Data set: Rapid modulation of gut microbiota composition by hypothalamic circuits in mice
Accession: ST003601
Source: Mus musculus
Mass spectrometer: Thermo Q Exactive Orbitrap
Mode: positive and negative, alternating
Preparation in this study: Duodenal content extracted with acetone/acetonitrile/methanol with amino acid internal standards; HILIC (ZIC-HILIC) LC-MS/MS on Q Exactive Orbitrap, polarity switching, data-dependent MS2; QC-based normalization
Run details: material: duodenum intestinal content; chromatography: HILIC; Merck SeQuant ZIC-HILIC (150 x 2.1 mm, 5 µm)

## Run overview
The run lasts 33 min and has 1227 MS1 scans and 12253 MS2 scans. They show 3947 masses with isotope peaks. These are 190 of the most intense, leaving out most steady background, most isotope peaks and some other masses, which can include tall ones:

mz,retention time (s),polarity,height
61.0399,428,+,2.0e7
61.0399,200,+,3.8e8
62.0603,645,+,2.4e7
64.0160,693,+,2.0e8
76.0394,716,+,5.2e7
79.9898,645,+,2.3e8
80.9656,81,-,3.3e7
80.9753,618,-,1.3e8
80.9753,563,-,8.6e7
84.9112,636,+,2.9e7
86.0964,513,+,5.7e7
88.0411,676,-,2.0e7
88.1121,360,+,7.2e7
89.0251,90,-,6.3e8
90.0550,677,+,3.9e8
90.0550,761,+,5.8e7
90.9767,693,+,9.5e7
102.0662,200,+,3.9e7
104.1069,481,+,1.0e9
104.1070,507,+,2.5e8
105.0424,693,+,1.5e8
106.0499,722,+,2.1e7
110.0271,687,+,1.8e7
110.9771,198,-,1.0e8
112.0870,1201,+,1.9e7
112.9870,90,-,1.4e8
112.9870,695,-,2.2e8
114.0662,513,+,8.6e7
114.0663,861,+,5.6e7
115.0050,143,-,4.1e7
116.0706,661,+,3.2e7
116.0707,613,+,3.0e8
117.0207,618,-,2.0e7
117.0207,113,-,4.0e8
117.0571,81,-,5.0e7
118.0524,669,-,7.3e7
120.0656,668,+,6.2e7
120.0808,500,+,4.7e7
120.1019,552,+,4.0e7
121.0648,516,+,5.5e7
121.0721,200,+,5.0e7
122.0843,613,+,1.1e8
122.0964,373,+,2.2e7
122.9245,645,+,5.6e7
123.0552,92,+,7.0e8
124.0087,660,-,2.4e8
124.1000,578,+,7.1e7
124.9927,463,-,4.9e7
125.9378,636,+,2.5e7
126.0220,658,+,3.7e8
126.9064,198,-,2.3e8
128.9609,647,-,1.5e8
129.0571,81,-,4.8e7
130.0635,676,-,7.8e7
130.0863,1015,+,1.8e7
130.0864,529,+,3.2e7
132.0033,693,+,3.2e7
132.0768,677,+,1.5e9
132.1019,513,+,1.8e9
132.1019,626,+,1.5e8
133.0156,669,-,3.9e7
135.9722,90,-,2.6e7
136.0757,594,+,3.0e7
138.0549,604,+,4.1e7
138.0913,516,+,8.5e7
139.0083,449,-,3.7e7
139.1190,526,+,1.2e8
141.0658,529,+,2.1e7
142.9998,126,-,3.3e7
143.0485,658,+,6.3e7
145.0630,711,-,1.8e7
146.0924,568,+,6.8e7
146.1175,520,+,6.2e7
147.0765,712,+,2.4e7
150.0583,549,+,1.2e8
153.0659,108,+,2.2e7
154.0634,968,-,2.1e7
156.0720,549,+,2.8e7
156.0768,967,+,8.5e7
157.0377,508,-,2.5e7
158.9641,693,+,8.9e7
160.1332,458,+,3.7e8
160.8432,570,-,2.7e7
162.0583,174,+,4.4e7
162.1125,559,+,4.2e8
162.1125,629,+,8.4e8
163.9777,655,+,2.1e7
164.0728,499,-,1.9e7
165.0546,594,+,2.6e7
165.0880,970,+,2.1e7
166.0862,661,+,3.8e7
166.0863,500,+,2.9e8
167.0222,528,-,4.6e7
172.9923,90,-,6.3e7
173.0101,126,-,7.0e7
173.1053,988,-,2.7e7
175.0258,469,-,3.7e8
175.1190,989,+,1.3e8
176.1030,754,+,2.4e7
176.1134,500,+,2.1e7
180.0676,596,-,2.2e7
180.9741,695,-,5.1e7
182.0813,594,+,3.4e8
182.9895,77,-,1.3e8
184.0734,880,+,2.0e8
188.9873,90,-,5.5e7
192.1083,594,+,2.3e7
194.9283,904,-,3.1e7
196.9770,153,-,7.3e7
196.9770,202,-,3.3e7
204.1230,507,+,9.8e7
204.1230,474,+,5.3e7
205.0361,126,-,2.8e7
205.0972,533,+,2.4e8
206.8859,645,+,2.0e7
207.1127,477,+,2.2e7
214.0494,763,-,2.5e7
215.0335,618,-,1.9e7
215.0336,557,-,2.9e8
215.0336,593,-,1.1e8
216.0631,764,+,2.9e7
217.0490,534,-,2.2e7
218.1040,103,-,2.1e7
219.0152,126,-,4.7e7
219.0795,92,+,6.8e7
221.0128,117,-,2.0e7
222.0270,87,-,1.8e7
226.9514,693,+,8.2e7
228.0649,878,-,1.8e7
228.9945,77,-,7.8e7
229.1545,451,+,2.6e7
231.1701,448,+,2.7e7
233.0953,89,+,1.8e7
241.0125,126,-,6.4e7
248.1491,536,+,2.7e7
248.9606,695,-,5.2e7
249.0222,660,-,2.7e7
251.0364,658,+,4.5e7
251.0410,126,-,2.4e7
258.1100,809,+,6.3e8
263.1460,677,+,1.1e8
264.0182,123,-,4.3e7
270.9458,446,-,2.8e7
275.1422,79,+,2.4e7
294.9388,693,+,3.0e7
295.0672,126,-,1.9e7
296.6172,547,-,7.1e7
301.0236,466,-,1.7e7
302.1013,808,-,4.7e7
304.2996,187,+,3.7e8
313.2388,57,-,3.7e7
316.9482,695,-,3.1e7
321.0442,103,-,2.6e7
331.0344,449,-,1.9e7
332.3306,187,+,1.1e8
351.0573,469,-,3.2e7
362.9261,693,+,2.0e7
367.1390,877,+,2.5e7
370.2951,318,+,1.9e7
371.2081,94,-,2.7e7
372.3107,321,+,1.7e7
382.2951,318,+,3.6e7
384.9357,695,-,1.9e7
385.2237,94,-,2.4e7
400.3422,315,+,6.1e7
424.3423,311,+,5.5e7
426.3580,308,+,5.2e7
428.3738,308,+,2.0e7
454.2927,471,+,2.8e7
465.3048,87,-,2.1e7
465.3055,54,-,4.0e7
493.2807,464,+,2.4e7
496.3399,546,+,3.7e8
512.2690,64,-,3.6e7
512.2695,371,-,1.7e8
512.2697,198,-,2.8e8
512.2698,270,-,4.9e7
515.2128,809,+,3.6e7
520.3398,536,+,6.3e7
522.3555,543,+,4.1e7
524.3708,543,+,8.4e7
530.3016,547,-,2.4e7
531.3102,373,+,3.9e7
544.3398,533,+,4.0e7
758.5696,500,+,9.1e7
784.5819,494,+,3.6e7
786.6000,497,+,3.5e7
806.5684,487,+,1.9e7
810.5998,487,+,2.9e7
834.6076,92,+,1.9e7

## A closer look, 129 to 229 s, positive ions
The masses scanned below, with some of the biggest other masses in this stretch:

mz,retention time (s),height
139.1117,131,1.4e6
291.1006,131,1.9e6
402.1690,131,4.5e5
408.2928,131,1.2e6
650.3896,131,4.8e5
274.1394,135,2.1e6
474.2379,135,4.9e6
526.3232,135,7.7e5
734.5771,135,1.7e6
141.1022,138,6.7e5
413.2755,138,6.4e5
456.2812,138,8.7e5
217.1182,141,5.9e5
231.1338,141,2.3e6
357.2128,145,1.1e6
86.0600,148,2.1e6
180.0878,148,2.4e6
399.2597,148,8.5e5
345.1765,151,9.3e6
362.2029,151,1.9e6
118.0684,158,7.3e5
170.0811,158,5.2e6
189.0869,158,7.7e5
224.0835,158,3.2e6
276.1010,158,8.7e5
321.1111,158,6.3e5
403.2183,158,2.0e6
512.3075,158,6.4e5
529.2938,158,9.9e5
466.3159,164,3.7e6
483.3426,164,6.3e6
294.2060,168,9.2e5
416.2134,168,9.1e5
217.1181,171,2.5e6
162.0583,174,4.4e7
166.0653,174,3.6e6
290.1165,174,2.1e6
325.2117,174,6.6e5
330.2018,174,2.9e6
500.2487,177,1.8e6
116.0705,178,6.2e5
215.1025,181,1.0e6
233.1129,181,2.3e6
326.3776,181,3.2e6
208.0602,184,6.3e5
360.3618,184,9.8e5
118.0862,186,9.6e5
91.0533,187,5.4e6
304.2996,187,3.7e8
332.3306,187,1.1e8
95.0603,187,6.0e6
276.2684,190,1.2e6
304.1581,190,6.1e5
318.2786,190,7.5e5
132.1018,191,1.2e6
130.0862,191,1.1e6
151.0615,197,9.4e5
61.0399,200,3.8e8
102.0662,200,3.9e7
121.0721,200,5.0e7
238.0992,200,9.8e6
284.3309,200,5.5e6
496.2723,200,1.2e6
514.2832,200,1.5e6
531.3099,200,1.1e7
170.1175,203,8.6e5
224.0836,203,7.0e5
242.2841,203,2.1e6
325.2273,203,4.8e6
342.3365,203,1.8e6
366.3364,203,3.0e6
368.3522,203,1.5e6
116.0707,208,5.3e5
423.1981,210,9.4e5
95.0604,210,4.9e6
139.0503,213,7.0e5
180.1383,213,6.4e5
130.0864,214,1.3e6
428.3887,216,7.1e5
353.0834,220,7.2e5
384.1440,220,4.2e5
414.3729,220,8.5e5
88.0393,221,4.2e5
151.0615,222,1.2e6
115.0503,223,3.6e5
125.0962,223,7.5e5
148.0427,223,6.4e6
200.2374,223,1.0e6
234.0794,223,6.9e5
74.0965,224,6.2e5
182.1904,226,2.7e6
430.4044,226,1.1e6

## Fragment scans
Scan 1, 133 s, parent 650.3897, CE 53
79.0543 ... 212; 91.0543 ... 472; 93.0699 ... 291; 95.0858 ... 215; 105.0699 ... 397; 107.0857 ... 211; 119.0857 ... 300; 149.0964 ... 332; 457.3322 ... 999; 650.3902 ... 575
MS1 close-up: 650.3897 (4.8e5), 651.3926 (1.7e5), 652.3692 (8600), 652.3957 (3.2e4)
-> Ion formula probably C35H56NO10+.
Peak assignments:
  79.0543: C6H7+
  91.0543: C7H7+
  93.0699: C7H9+
  95.0858: C7H11+
  105.0699: C8H9+
  107.0857: C8H11+
  119.0857: C9H11+
  149.0964: C10H13O+
  457.3322: C29H45O4+ loss of C6H11NO6
  650.3902: C35H56NO10+ (precursor)
Ranked candidates for C35H52O10 [M+NH4]+:
  15% CC1CCC2C(CCCCCCCC3C(=O)OC4OC5(C)CCC6C(C)CCC3C46OO5)C(=O)OC3OC4(C)CCC1C32OO4
  7% CCCCCCC1(CC2C(=O)OC3OC4(C)CCC5C(C)CCC2C35OO4)C(=O)OC2OC3(C)CCC4C(C)CCC1C24OO3
  78% other

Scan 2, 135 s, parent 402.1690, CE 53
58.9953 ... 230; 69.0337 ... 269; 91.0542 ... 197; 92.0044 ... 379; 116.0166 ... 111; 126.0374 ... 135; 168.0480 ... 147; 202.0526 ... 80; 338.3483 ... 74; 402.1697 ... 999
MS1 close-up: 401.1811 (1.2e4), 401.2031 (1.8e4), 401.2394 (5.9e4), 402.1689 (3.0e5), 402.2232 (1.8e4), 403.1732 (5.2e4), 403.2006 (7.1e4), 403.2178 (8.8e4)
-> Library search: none. Formula candidates: C17H28N3O6S+, score 0.42. Small ions: 91.0542 C7H7+, 69.0337 C4H5O+. Often a marker: 91.0542 (benzyl or tropylium); isomers are possible.

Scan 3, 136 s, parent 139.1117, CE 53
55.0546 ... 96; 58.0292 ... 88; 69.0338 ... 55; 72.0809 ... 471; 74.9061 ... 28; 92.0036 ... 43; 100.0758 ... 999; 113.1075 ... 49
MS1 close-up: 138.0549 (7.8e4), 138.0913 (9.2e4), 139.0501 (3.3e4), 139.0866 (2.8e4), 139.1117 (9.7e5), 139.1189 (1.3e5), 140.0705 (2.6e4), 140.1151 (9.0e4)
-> Ion formula C9H15O+; adduct and structure open. This scan alone may not settle the call. Much of the strong signal is not assigned to this ion.

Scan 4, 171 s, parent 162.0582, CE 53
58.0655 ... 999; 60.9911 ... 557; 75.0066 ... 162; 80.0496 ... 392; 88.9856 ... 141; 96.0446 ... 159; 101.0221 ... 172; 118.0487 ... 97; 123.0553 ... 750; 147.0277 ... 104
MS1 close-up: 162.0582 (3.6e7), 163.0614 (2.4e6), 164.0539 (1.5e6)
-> Ion formula probably C6H12NO2S+. Much of the strong signal is not assigned to this ion.

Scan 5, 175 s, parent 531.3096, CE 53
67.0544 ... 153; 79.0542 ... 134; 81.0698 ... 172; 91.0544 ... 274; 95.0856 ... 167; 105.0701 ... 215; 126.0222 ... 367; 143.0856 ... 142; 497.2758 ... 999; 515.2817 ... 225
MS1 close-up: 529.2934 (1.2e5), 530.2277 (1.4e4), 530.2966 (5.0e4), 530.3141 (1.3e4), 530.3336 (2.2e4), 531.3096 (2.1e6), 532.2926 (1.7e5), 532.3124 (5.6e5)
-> Ion formula probably C26H47N2O7S+. This ion alone may not settle the call.
Peak assignments:
  67.0544: C5H7+
  79.0542: C6H7+
  81.0698: C6H9+
  91.0544: C7H7+
  95.0856: C7H11+
  105.0701: C8H9+
  126.0222: C2H8NO3S+
  143.0856: C11H11+

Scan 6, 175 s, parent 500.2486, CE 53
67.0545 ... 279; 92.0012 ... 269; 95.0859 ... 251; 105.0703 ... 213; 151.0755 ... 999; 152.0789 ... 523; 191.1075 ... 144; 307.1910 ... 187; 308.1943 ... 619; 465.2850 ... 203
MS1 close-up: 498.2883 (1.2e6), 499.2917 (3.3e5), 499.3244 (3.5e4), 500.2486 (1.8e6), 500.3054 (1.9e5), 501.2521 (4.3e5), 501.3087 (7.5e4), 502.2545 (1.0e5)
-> C24H38NO10+; most likely C24H34O10 as [M+NH4]+. No structure assigned.
Peak assignments:
  67.0545: C5H7+
  95.0859: C7H11+
  105.0703: C8H9+
  151.0755: C9H11O2+
  191.1075: C12H15O2+
  307.1910: C18H27O4+ loss of C6H11NO6

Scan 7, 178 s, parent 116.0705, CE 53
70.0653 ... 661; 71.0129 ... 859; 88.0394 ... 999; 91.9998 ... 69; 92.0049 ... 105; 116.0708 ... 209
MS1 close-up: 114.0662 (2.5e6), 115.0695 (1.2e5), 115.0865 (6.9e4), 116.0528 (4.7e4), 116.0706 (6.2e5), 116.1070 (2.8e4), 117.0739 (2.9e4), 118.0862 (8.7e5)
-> C5H10NO2+; most likely C5H9NO2 as [M+H]+. No structure assigned.
Peak assignments:
  70.0653: C4H8N+ loss of CH2O2
  71.0129: C3H3O2+ loss of C2H7N
  88.0394: C3H6NO2+ loss of C2H4
  116.0708: C5H10NO2+ (precursor)

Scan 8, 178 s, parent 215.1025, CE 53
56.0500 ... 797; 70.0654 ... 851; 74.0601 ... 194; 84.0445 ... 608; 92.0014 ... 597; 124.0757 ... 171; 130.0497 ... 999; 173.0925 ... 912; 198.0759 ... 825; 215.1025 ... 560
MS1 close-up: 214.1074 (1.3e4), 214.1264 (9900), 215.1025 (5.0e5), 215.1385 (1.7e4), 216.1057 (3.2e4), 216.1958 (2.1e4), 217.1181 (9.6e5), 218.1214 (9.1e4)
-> Ion formula C9H15N2O4+; adduct and structure open.
Peak assignments:
  56.0500: C3H6N+ loss of C6H9NO4
  70.0654: C4H8N+ loss of C5H7NO4
  74.0601: C3H8NO+ loss of C6H7NO3
  84.0445: C4H6NO+ loss of C5H9NO3
  92.0014: C4N2O+•
  124.0757: C7H10NO+ loss of C2H5NO3
  130.0497: C5H8NO3+ loss of C4H7NO
  173.0925: C7H13N2O3+ loss of C2H2O
  198.0759: C9H12NO4+ loss of NH3
  215.1025: C9H15N2O4+ (precursor)

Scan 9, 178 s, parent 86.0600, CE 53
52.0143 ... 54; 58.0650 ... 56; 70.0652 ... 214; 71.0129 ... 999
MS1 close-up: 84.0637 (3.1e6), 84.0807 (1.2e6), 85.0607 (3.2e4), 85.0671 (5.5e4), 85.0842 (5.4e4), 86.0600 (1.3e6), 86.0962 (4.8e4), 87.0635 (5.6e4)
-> Ion formula probably C4H8NO+. This scan alone may not settle the call. Much of the strong signal is not assigned to this ion.

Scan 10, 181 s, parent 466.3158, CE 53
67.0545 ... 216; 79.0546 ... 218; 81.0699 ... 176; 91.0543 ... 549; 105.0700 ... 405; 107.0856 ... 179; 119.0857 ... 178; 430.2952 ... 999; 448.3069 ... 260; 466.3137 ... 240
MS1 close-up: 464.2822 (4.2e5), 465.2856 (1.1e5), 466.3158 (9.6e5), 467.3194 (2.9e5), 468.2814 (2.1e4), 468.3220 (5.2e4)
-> Ion formula C26H44NO6+; adduct and structure open. Class: Steroids and steroid derivatives.
Peak assignments:
  67.0545: C5H7+
  79.0546: C6H7+
  81.0699: C6H9+
  91.0543: C7H7+
  105.0700: C8H9+
  107.0856: C8H11+
  119.0857: C9H11+
  430.2952: C26H40NO4+ loss of 2 H2O
  448.3069: C26H42NO5+ loss of H2O
  466.3137: C26H44NO6+ (precursor)

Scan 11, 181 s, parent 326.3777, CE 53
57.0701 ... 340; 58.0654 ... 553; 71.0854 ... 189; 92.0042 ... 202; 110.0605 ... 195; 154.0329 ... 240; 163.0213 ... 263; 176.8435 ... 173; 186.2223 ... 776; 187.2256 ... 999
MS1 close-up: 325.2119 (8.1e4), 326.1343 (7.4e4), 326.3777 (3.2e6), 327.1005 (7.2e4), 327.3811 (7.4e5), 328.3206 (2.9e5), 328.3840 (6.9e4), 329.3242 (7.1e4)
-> Ion formula C22H48N+; adduct and structure open. Much of the strong signal is not assigned to this ion.

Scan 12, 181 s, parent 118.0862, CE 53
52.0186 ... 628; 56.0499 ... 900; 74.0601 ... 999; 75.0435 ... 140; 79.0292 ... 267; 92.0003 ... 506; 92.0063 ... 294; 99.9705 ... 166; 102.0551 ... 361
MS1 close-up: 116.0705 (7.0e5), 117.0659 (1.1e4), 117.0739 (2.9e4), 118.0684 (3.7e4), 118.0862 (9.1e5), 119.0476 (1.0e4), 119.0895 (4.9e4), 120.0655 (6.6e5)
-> Ion formula C5H12NO2+; adduct and structure open.
Peak assignments:
  52.0186: C3H2N+
  56.0499: C3H6N+ loss of C2H6O2
  74.0601: C3H8NO+ loss of C2H4O
  75.0435: C3H7O2+ loss of C2H5N
  102.0551: C4H8NO2+ loss of CH4

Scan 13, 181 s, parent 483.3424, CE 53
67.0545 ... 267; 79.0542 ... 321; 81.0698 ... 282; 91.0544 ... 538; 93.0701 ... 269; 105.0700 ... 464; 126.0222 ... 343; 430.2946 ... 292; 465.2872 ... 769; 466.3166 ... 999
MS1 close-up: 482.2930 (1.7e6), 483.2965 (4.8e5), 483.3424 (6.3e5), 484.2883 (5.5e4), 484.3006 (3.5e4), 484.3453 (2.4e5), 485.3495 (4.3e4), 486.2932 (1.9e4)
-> [M+NH4]+ of C26H43NO6; probably glycocholic acid, CC(CCC(=O)NCC(=O)O)C1CCC2C3C(O)CC4CC(O)CCC4(C)C3CC(O)C12C or a near isomer.
Peak assignments:
  67.0545: C5H7+
  79.0542: C6H7+
  81.0698: C6H9+
  91.0544: C7H7+
  93.0701: C7H9+
  105.0700: C8H9+
  430.2946: C26H40NO4+ loss of 2 H2O + NH3
  466.3166: C26H44NO6+ loss of NH3
Ranked candidates for C26H43NO6 [M+NH4]+:
  15% glycocholic acid, CC(CCC(=O)NCC(=O)O)C1CCC2C3C(O)CC4CC(O)CCC4(C)C3CC(O)C12C
  15% CC(CCC(=O)O)C1CCC2C3C(O)CC4CC(NCC(=O)O)CCC4(C)C3CC(O)C12C
  3% glycohyocholic acid, CC(CCC(=O)NCC(=O)O)C1CCC2C3C(O)C(O)C4CC(O)CCC4(C)C3CCC12C
  67% other

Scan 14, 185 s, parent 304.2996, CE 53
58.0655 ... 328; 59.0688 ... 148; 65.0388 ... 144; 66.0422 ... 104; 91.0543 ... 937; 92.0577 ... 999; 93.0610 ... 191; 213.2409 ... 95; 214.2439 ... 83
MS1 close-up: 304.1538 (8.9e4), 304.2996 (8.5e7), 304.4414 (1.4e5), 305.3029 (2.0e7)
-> Ion formula C21H38N+; adduct and structure open. Much of the strong signal is not assigned to this ion.

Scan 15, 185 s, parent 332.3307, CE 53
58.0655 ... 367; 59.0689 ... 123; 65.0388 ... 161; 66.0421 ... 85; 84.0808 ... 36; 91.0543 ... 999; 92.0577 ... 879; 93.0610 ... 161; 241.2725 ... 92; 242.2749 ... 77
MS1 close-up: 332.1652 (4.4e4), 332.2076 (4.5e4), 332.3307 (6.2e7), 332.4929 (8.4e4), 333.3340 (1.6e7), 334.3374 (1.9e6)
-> [M]+ of C23H42N: Benzyl-dimethyl-tetradecylammonium, CCCCCCCCCCCCCC[N+](C)(C)Cc1ccccc1, or an isomer much like it. Class: Benzene and substituted derivatives.
Peak assignments:
  58.0655: C3H8N+
  65.0388: C5H5+
  91.0543: C7H7+

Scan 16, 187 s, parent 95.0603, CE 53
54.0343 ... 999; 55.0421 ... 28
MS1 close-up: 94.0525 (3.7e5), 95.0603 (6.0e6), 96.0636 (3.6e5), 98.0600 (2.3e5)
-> Ion formula C5H7N2+; adduct and structure open.
Peak assignments:
  54.0343: C3H4N+ loss of C2H3N

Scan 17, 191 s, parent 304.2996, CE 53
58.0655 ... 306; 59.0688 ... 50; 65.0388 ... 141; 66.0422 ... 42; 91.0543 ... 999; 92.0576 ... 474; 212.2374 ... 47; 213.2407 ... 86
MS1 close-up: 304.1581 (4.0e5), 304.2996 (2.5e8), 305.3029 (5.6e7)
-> [M]+ of C21H38N: Benzododecinium, CCCCCCCCCCCC[N+](C)(C)Cc1ccccc1, or an isomer much like it. Class: Benzene and substituted derivatives.
Peak assignments:
  58.0655: C3H8N+
  65.0388: C5H5+
  91.0543: C7H7+
  212.2374: C14H30N+ loss of C7H8

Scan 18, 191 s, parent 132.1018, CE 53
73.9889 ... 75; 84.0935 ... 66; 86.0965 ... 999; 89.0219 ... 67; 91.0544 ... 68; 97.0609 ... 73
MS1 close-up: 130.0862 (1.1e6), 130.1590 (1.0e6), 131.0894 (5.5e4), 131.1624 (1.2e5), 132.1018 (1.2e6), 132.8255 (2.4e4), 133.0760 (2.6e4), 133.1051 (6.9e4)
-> C6H14NO2+; most likely C6H13NO2 as [M+H]+. No structure assigned. Class: Carboxylic acids and derivatives.
Peak assignments:
  86.0965: C5H12N+ loss of CH2O2
Ranked candidates for C6H13NO2 [M+H]+:
  33% Leucine, CC(C)CC(N)C(=O)O
  67% other

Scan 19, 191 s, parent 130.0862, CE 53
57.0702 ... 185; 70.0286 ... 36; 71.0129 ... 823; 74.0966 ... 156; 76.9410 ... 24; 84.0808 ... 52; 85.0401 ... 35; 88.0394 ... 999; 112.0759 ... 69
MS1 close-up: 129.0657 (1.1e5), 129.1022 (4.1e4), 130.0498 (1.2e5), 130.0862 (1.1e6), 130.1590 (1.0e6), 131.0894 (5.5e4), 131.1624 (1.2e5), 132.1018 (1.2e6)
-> C6H12NO2+; most likely C6H11NO2 as [M+H]+. No structure assigned.
Peak assignments:
  57.0702: C4H9+ loss of C2H3NO2
  71.0129: C3H3O2+ loss of C3H9N
  74.0966: C4H12N+ loss of C2O2
  84.0808: C5H10N+ loss of CH2O2
  88.0394: C3H6NO2+ loss of C3H6
  112.0759: C6H10NO+ loss of H2O
Ranked candidates for C6H11NO2 [M+H]+:
  9% CC(C)NC(=O)C=CO (in silico)
  3% 3-propoxyprop-2-enamide, CCCOC=CC(N)=O
  3% 3-hydroxy-N-propylprop-2-enamide, CCCNC(=O)C=CO
  85% other

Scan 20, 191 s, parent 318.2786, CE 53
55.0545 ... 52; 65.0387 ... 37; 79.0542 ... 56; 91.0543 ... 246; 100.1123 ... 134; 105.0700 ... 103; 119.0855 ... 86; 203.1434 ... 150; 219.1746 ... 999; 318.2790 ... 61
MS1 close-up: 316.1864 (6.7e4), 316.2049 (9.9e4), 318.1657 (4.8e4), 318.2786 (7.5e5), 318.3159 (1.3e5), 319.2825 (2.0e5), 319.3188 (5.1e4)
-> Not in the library, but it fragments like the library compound (CCNCc1cc(C(C)(C)C)c(O)c(C(C)(C)C)c1) offset by +54.0470 = +C4H6. So [M+H]+ of C21H35NO. The formula is firmer than the structure.
Peak assignments:
  55.0545: C4H7+
  65.0387: C5H5+
  79.0542: C6H7+
  91.0543: C7H7+
  100.1123: C6H14N+
  105.0700: C8H9+
  119.0855: C9H11+ loss of C12H25NO
  203.1434: C14H19O+ loss of C7H17N
  219.1746: C15H23O+ loss of C6H13N
  318.2790: C21H36NO+ (precursor)

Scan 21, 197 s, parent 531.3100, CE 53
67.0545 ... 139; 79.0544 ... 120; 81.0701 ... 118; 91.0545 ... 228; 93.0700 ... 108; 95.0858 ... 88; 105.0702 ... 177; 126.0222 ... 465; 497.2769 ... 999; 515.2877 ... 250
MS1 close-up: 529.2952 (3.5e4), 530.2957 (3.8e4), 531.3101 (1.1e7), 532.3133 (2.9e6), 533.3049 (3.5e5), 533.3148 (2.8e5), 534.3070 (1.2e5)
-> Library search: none. No confident formula. Small ions: 105.0702 C8H9+, 95.0858 C7H11+, 93.0700 C7H9+, 91.0545 C7H7+, 81.0701 C6H9+, 79.0544 C6H7+, 67.0545 C5H7+. Often a marker: 91.0545 (benzyl or tropylium); isomers are possible.

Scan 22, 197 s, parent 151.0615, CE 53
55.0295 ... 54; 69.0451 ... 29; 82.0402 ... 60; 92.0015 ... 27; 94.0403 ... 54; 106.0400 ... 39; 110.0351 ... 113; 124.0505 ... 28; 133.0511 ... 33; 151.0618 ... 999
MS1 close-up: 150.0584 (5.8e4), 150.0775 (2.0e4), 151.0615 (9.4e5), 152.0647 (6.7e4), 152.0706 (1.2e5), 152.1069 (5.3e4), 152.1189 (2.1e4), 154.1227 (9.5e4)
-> Ion formula C6H7N4O+; adduct and structure open.
Peak assignments:
  55.0295: C2H3N2+ loss of C4H4N2O
  69.0451: C3H5N2+ loss of C3H2N2O
  82.0402: C3H4N3+ loss of C3H3NO
  92.0015: C4N2O+•
  94.0403: C4H4N3+ loss of C2H3NO
  106.0400: C5H4N3+ loss of CH3NO
  110.0351: C4H4N3O+ loss of C2H3N
  124.0505: C5H6N3O+ loss of HCN
  133.0511: C6H5N4+ loss of H2O
  151.0618: C6H7N4O+ (precursor)

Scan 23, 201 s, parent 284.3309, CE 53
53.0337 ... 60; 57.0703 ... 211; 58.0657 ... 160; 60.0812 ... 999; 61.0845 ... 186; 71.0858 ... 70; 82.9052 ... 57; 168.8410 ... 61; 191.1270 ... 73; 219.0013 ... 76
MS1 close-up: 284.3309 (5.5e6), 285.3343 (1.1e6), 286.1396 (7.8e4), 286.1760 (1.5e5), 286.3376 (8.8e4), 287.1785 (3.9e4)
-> [M]+ of C19H42N; probably cetrimonium, CCCCCCCCCCCCCCCC[N+](C)(C)C or a near isomer.
Peak assignments:
  57.0703: C4H9+
  58.0657: C3H8N+
  60.0812: C3H10N+
  71.0858: C5H11+

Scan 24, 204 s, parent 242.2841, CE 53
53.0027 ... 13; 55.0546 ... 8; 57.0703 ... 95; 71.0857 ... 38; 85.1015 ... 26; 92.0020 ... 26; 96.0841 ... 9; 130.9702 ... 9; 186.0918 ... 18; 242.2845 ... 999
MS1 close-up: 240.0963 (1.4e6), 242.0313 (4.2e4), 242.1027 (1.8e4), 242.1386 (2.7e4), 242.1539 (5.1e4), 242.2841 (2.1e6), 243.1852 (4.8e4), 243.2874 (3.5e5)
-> Ion formula C16H36N+; adduct and structure open.
Peak assignments:
  55.0546: C4H7+
  57.0703: C4H9+ loss of C12H27N
  71.0857: C5H11+ loss of C11H25N
  85.1015: C6H13+ loss of C10H23N
  242.2845: C16H36N+ (precursor)

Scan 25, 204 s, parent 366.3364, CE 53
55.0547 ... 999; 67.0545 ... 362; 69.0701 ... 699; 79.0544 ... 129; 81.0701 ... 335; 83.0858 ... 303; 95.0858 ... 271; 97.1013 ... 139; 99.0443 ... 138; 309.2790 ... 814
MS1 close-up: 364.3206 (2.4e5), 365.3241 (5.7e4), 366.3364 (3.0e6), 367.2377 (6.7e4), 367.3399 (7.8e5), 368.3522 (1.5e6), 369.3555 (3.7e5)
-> Ion formula C23H44NO2+; adduct and structure open.
Peak assignments:
  55.0547: C4H7+
  67.0545: C5H7+
  69.0701: C5H9+
  79.0544: C6H7+
  81.0701: C6H9+
  83.0858: C6H11+
  95.0858: C7H11+
  97.1013: C7H13+
  99.0443: C5H7O2+
  309.2790: C20H37O2+ loss of C3H7N

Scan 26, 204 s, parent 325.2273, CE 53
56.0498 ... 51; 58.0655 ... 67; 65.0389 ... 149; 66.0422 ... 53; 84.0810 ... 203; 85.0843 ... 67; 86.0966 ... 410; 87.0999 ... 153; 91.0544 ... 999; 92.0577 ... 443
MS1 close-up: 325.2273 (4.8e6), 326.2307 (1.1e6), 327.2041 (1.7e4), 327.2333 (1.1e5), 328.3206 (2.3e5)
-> [M]+ of C21H29N2O: Denatonium, CC[N+](CC)(CC(=O)Nc1c(C)cccc1C)Cc1ccccc1.
Peak assignments:
  56.0498: C3H6N+
  58.0655: C3H8N+
  65.0389: C5H5+
  84.0810: C5H10N+
  86.0966: C5H12N+
  91.0544: C7H7+ benzyl/tropylium
Ranked candidates for C21H29N2O [M]+:
  92% Denatonium, CC[N+](CC)(CC(=O)Nc1c(C)cccc1C)Cc1ccccc1
  8% other

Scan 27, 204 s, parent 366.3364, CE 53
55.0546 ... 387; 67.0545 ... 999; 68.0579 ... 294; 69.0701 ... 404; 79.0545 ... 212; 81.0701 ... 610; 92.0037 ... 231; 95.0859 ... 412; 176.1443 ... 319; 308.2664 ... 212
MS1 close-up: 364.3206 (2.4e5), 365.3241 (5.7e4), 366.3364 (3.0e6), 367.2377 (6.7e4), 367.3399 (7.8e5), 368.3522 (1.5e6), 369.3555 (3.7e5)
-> Ion formula probably C23H44NO2+.
Peak assignments:
  55.0546: C4H7+
  67.0545: C5H7+
  69.0701: C5H9+
  79.0545: C6H7+
  81.0701: C6H9+
  95.0859: C7H11+
  176.1443: C12H18N+

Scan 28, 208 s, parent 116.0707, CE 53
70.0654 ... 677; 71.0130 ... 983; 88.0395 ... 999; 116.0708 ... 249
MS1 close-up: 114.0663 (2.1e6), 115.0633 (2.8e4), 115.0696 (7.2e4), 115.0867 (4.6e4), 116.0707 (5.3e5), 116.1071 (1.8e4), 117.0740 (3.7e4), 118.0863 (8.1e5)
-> C5H10NO2+; most likely C5H9NO2 as [M+H]+. No structure assigned.
Peak assignments:
  70.0654: C4H8N+ loss of CH2O2
  71.0130: C3H3O2+ loss of C2H7N
  88.0395: C3H6NO2+ loss of C2H4
  116.0708: C5H10NO2+ (precursor)

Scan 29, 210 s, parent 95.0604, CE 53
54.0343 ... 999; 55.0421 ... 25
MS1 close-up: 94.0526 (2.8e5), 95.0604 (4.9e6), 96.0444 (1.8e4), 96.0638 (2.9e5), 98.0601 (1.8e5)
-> Ion formula C5H7N2+; adduct and structure open.
Peak assignments:
  54.0343: C3H4N+ loss of C2H3N

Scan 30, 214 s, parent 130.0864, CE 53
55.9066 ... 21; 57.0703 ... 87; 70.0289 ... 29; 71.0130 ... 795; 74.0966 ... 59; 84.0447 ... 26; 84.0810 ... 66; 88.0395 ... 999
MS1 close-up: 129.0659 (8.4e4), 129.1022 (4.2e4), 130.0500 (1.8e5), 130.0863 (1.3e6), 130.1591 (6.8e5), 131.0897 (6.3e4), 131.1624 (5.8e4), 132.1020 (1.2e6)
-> C6H12NO2+; most likely C6H11NO2 as [M+H]+. No structure assigned.
Peak assignments:
  57.0703: C4H9+ loss of C2H3NO2
  71.0130: C3H3O2+ loss of C3H9N
  74.0966: C4H12N+ loss of C2O2
  84.0810: C5H10N+ loss of CH2O2
  88.0395: C3H6NO2+ loss of C3H6
Ranked candidates for C6H11NO2 [M+H]+:
  9% CC(C)NC(=O)C=CO (in silico)
  3% 3-propoxyprop-2-enamide, CCCOC=CC(N)=O
  3% 3-hydroxy-N-propylprop-2-enamide, CCCNC(=O)C=CO
  85% other

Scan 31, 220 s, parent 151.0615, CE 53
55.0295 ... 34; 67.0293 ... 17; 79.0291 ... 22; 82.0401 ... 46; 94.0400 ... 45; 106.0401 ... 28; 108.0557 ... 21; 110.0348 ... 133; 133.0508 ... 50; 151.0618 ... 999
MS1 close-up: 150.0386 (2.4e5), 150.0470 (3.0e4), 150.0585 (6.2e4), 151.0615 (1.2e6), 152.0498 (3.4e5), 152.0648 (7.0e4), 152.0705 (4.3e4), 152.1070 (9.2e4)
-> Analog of Hypoxanthine (O=c1[nH]cnc2[nH]cnc12); mass difference +14.0157, +CH2. That gives C6H6N4O ([M+H]+). Suggests one more CH2 (methylated form or homolog). Treat the relationship as a lead only.
Peak assignments:
  55.0295: C2H3N2+ loss of C4H4N2O
  67.0293: C3H3N2+ loss of C3H4N2O
  79.0291: C4H3N2+ loss of C2H4N2O
  82.0401: C3H4N3+ loss of C3H3NO
  94.0400: C4H4N3+ loss of C2H3NO
  106.0401: C5H4N3+ loss of CH3NO
  108.0557: C5H6N3+ loss of HNCO
  110.0348: C4H4N3O+ loss of C2H3N
  133.0508: C6H5N4+ loss of H2O
  151.0618: C6H7N4O+ (precursor)

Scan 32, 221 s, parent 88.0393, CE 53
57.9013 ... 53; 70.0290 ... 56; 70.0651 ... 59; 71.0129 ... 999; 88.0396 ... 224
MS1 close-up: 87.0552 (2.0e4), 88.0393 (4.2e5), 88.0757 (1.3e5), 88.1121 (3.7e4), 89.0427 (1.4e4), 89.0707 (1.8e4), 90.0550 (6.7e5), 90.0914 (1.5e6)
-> Ion formula C3H6NO2+; adduct and structure open.
Peak assignments:
  70.0290: C3H4NO+ loss of H2O
  71.0129: C3H3O2+ loss of NH3
  88.0396: C3H6NO2+ (precursor)

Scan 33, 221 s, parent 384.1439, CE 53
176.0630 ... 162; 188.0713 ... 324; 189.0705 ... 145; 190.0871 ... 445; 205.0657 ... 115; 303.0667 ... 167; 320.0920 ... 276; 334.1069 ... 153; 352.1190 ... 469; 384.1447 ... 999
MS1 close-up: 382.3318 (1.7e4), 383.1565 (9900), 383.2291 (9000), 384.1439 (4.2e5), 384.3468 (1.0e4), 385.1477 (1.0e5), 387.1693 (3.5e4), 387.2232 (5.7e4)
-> [M+H]+ of C21H21NO6; best candidate, uncertain: Rhoeadine, COC1OC2c3cc4c(cc3CCN(C)C2c2ccc3c(c21)OCO3)OCO4. Class: Amaryllidaceae alkaloids.
Peak assignments:
  176.0630: C14H8+•
  188.0713: C11H10NO2+ loss of C10H12O4
  189.0705: C15H9+ loss of C6H13NO6
  190.0871: C11H12NO2+ loss of C10H10O4
  205.0657: C15H9O+ loss of C6H13NO5
  320.0920: C19H14NO4+
  334.1069: C20H16NO4+
  352.1190: C20H18NO5+ loss of CH4O
  384.1447: C21H22NO6+ (precursor)
Ranked candidates for C21H21NO6 [M+H]+:
  61% Rhoeadine, COC1OC2c3cc4c(cc3CCN(C)C2c2ccc3c(c21)OCO3)OCO4
  19% COC1OC(C2c3cc4c(cc3CCN2C)OCO4)c2ccc3c(c21)OCO3
  20% other

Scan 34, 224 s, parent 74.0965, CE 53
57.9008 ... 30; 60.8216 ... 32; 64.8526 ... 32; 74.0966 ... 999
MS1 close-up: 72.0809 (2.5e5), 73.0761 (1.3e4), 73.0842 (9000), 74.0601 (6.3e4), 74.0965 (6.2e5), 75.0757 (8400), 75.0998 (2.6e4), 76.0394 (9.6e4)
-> Ion formula C4H12N+; adduct and structure open. This scan alone may not settle the call.

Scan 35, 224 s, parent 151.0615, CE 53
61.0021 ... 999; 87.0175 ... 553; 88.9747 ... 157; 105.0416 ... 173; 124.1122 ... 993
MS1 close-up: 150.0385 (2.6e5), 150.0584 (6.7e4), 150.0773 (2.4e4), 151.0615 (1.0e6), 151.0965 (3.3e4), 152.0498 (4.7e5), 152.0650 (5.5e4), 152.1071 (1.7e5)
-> Ion formula C6H7N4O+; adduct and structure open. This scan alone may not settle the call. Much of the strong signal is not assigned to this ion.

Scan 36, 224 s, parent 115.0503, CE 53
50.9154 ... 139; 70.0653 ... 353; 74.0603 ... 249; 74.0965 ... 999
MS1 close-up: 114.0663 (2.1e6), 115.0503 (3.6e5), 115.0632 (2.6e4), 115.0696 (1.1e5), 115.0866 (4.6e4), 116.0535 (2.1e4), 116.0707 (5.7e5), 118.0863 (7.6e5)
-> Ion formula probably C4H7N2O2+. This scan alone may not settle the call. Much of the strong signal is not assigned to this ion.

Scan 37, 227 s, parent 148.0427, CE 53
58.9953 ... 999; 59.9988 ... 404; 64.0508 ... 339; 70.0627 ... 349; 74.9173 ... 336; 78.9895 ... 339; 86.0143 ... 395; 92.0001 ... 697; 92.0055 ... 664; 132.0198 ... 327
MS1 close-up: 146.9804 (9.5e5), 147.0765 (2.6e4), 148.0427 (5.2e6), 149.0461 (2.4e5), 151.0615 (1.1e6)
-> Ion formula probably C5H10NO2S+. Much of the strong signal is not assigned to this ion.

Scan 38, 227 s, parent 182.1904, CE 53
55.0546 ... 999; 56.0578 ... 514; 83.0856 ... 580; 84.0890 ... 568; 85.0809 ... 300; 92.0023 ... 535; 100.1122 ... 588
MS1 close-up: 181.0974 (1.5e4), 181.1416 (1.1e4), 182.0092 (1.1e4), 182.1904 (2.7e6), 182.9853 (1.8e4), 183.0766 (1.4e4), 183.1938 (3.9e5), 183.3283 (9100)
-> Ion formula C12H24N+; adduct and structure open.
Peak assignments:
  55.0546: C4H7+ loss of C8H17N
  83.0856: C6H11+ loss of C6H13N
  100.1122: C6H14N+ loss of C6H10

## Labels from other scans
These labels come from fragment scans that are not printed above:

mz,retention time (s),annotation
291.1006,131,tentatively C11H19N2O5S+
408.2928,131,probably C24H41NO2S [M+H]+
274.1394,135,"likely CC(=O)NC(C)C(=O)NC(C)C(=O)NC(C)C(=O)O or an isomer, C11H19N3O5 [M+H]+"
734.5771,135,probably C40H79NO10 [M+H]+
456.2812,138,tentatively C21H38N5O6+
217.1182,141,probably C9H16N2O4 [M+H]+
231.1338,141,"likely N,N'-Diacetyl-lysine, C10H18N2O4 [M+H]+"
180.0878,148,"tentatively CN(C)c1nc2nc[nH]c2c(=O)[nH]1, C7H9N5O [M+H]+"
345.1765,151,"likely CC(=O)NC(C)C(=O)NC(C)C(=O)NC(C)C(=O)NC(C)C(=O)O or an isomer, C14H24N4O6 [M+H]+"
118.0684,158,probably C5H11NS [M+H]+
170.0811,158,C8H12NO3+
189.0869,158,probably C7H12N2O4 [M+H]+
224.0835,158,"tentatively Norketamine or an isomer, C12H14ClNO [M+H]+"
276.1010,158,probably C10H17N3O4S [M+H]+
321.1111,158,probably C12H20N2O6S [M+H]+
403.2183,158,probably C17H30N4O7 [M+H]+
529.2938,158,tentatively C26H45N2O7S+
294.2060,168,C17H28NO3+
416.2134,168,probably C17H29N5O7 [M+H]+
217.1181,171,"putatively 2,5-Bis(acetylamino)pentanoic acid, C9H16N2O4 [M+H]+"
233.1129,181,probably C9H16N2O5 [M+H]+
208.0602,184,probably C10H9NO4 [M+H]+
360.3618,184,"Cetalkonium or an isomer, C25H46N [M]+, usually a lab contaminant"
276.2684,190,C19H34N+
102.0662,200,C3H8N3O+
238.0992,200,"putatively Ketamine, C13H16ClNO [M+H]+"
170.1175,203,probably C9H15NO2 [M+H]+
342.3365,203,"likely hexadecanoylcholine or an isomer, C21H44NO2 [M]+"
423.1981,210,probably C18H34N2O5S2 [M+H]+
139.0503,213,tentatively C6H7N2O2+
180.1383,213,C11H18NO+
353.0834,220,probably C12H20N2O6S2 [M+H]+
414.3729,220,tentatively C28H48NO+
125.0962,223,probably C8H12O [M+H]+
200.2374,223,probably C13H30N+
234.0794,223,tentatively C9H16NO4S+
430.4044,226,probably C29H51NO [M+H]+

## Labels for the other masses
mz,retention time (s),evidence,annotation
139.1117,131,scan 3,probably C9H15O+ (the spectrum may be mixed)
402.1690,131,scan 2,not assigned
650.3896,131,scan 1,tentatively C35H56NO10+
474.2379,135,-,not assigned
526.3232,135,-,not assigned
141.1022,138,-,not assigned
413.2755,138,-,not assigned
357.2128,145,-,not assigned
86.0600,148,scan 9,tentatively C4H8NO+ (the spectrum may be mixed)
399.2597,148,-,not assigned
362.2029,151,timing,probably [M+NH4]+ of the molecule that gives 345.1765 (C14H24N4O6)
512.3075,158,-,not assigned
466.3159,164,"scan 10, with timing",probably [M+H]+ of the molecule that gives 483.3426 (likely glycocholic acid or an isomer)
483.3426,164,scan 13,"likely glycocholic acid or an isomer, C26H43NO6 [M+NH4]+"
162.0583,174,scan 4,tentatively C6H12NO2S+ (the spectrum may be mixed)
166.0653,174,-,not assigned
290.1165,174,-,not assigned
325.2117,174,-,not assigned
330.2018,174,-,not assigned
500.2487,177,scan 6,probably C24H34O10 [M+NH4]+
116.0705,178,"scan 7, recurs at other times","probably C5H9NO2 [M+H]+ (perhaps background, or a peak's tail)"
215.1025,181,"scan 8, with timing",probably [M+H-H2O]+ of the molecule that gives 233.1129 (C9H16N2O5)
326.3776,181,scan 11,probably C22H48N+ (the spectrum may be mixed)
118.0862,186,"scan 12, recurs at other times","C5H12NO2+ (perhaps background, or a peak's tail)"
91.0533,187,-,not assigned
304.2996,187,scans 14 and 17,"Benzododecinium or an isomer, C21H38N [M]+, usually a lab contaminant"
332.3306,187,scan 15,"Benzyl-dimethyl-tetradecylammonium or an isomer, C23H42N [M]+, usually a lab contaminant"
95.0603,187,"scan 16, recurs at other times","C5H7N2+ (perhaps background, or a peak's tail)"
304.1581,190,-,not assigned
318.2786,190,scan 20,probably C21H35NO [M+H]+
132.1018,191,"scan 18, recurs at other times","probably C6H13NO2 [M+H]+ (perhaps background, or a peak's tail)"
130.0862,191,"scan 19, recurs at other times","probably C6H11NO2 [M+H]+ (perhaps background, or a peak's tail)"
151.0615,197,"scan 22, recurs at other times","C6H7N4O+ (perhaps background, or a peak's tail)"
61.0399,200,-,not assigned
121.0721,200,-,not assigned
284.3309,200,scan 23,"likely cetrimonium or an isomer, C19H42N [M]+, usually a lab contaminant"
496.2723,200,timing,probably [M+H-H2O]+ of the molecule that gives 531.3099 (tentatively C26H43NO7S)
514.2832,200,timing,probably [M+H]+ of the molecule that gives 531.3099 (tentatively C26H43NO7S)
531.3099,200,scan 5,"tentatively C26H47N2O7S+, which with 514.2832 and 496.2723 fits [M+NH4]+ of C26H43NO7S"
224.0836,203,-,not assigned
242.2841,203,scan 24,C16H36N+
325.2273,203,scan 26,"Denatonium, C21H29N2O [M]+, usually a lab contaminant"
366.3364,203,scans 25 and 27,C23H44NO2+
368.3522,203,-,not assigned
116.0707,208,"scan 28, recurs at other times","probably C5H9NO2 [M+H]+ (perhaps background, or a peak's tail)"
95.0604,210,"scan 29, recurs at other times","C5H7N2+ (perhaps background, or a peak's tail)"
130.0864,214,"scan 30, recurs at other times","probably C6H11NO2 [M+H]+ (perhaps background, or a peak's tail)"
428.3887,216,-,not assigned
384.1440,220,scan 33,"tentatively Rhoeadine, C21H21NO6 [M+H]+"
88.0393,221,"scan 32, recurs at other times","C3H6NO2+ (perhaps background, or a peak's tail)"
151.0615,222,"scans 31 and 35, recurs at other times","probably C6H6N4O [M+H]+ (perhaps background, or a peak's tail)"
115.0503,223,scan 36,tentatively C4H7N2O2+ (the spectrum may be mixed)
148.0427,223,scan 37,tentatively C5H10NO2S+ (the spectrum may be mixed)
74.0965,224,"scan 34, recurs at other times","probably C4H12N+ (perhaps background, or a peak's tail)"
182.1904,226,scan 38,C12H24N+

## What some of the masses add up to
- At 151 s, 2 masses probably come from one molecule, likely CC(=O)NC(C)C(=O)NC(C)C(=O)NC(C)C(=O)NC(C)C(=O)O or an isomer (C14H24N4O6): 345.1765 [M+H]+ and 362.2029 [M+NH4]+.
- At 164 s, 2 masses probably come from one molecule, likely glycocholic acid or an isomer (C26H43NO6): 483.3426 [M+NH4]+ and 466.3159 [M+H]+.
- At 181 s, 2 masses probably come from one molecule, C9H16N2O5: 233.1129 [M+H]+ and 215.1025 [M+H-H2O]+.
- At 200 s, 3 masses probably come from one molecule, C26H43NO7S: 531.3099 [M+NH4]+, 514.2832 [M+H]+ and 496.2723 [M+H-H2O]+.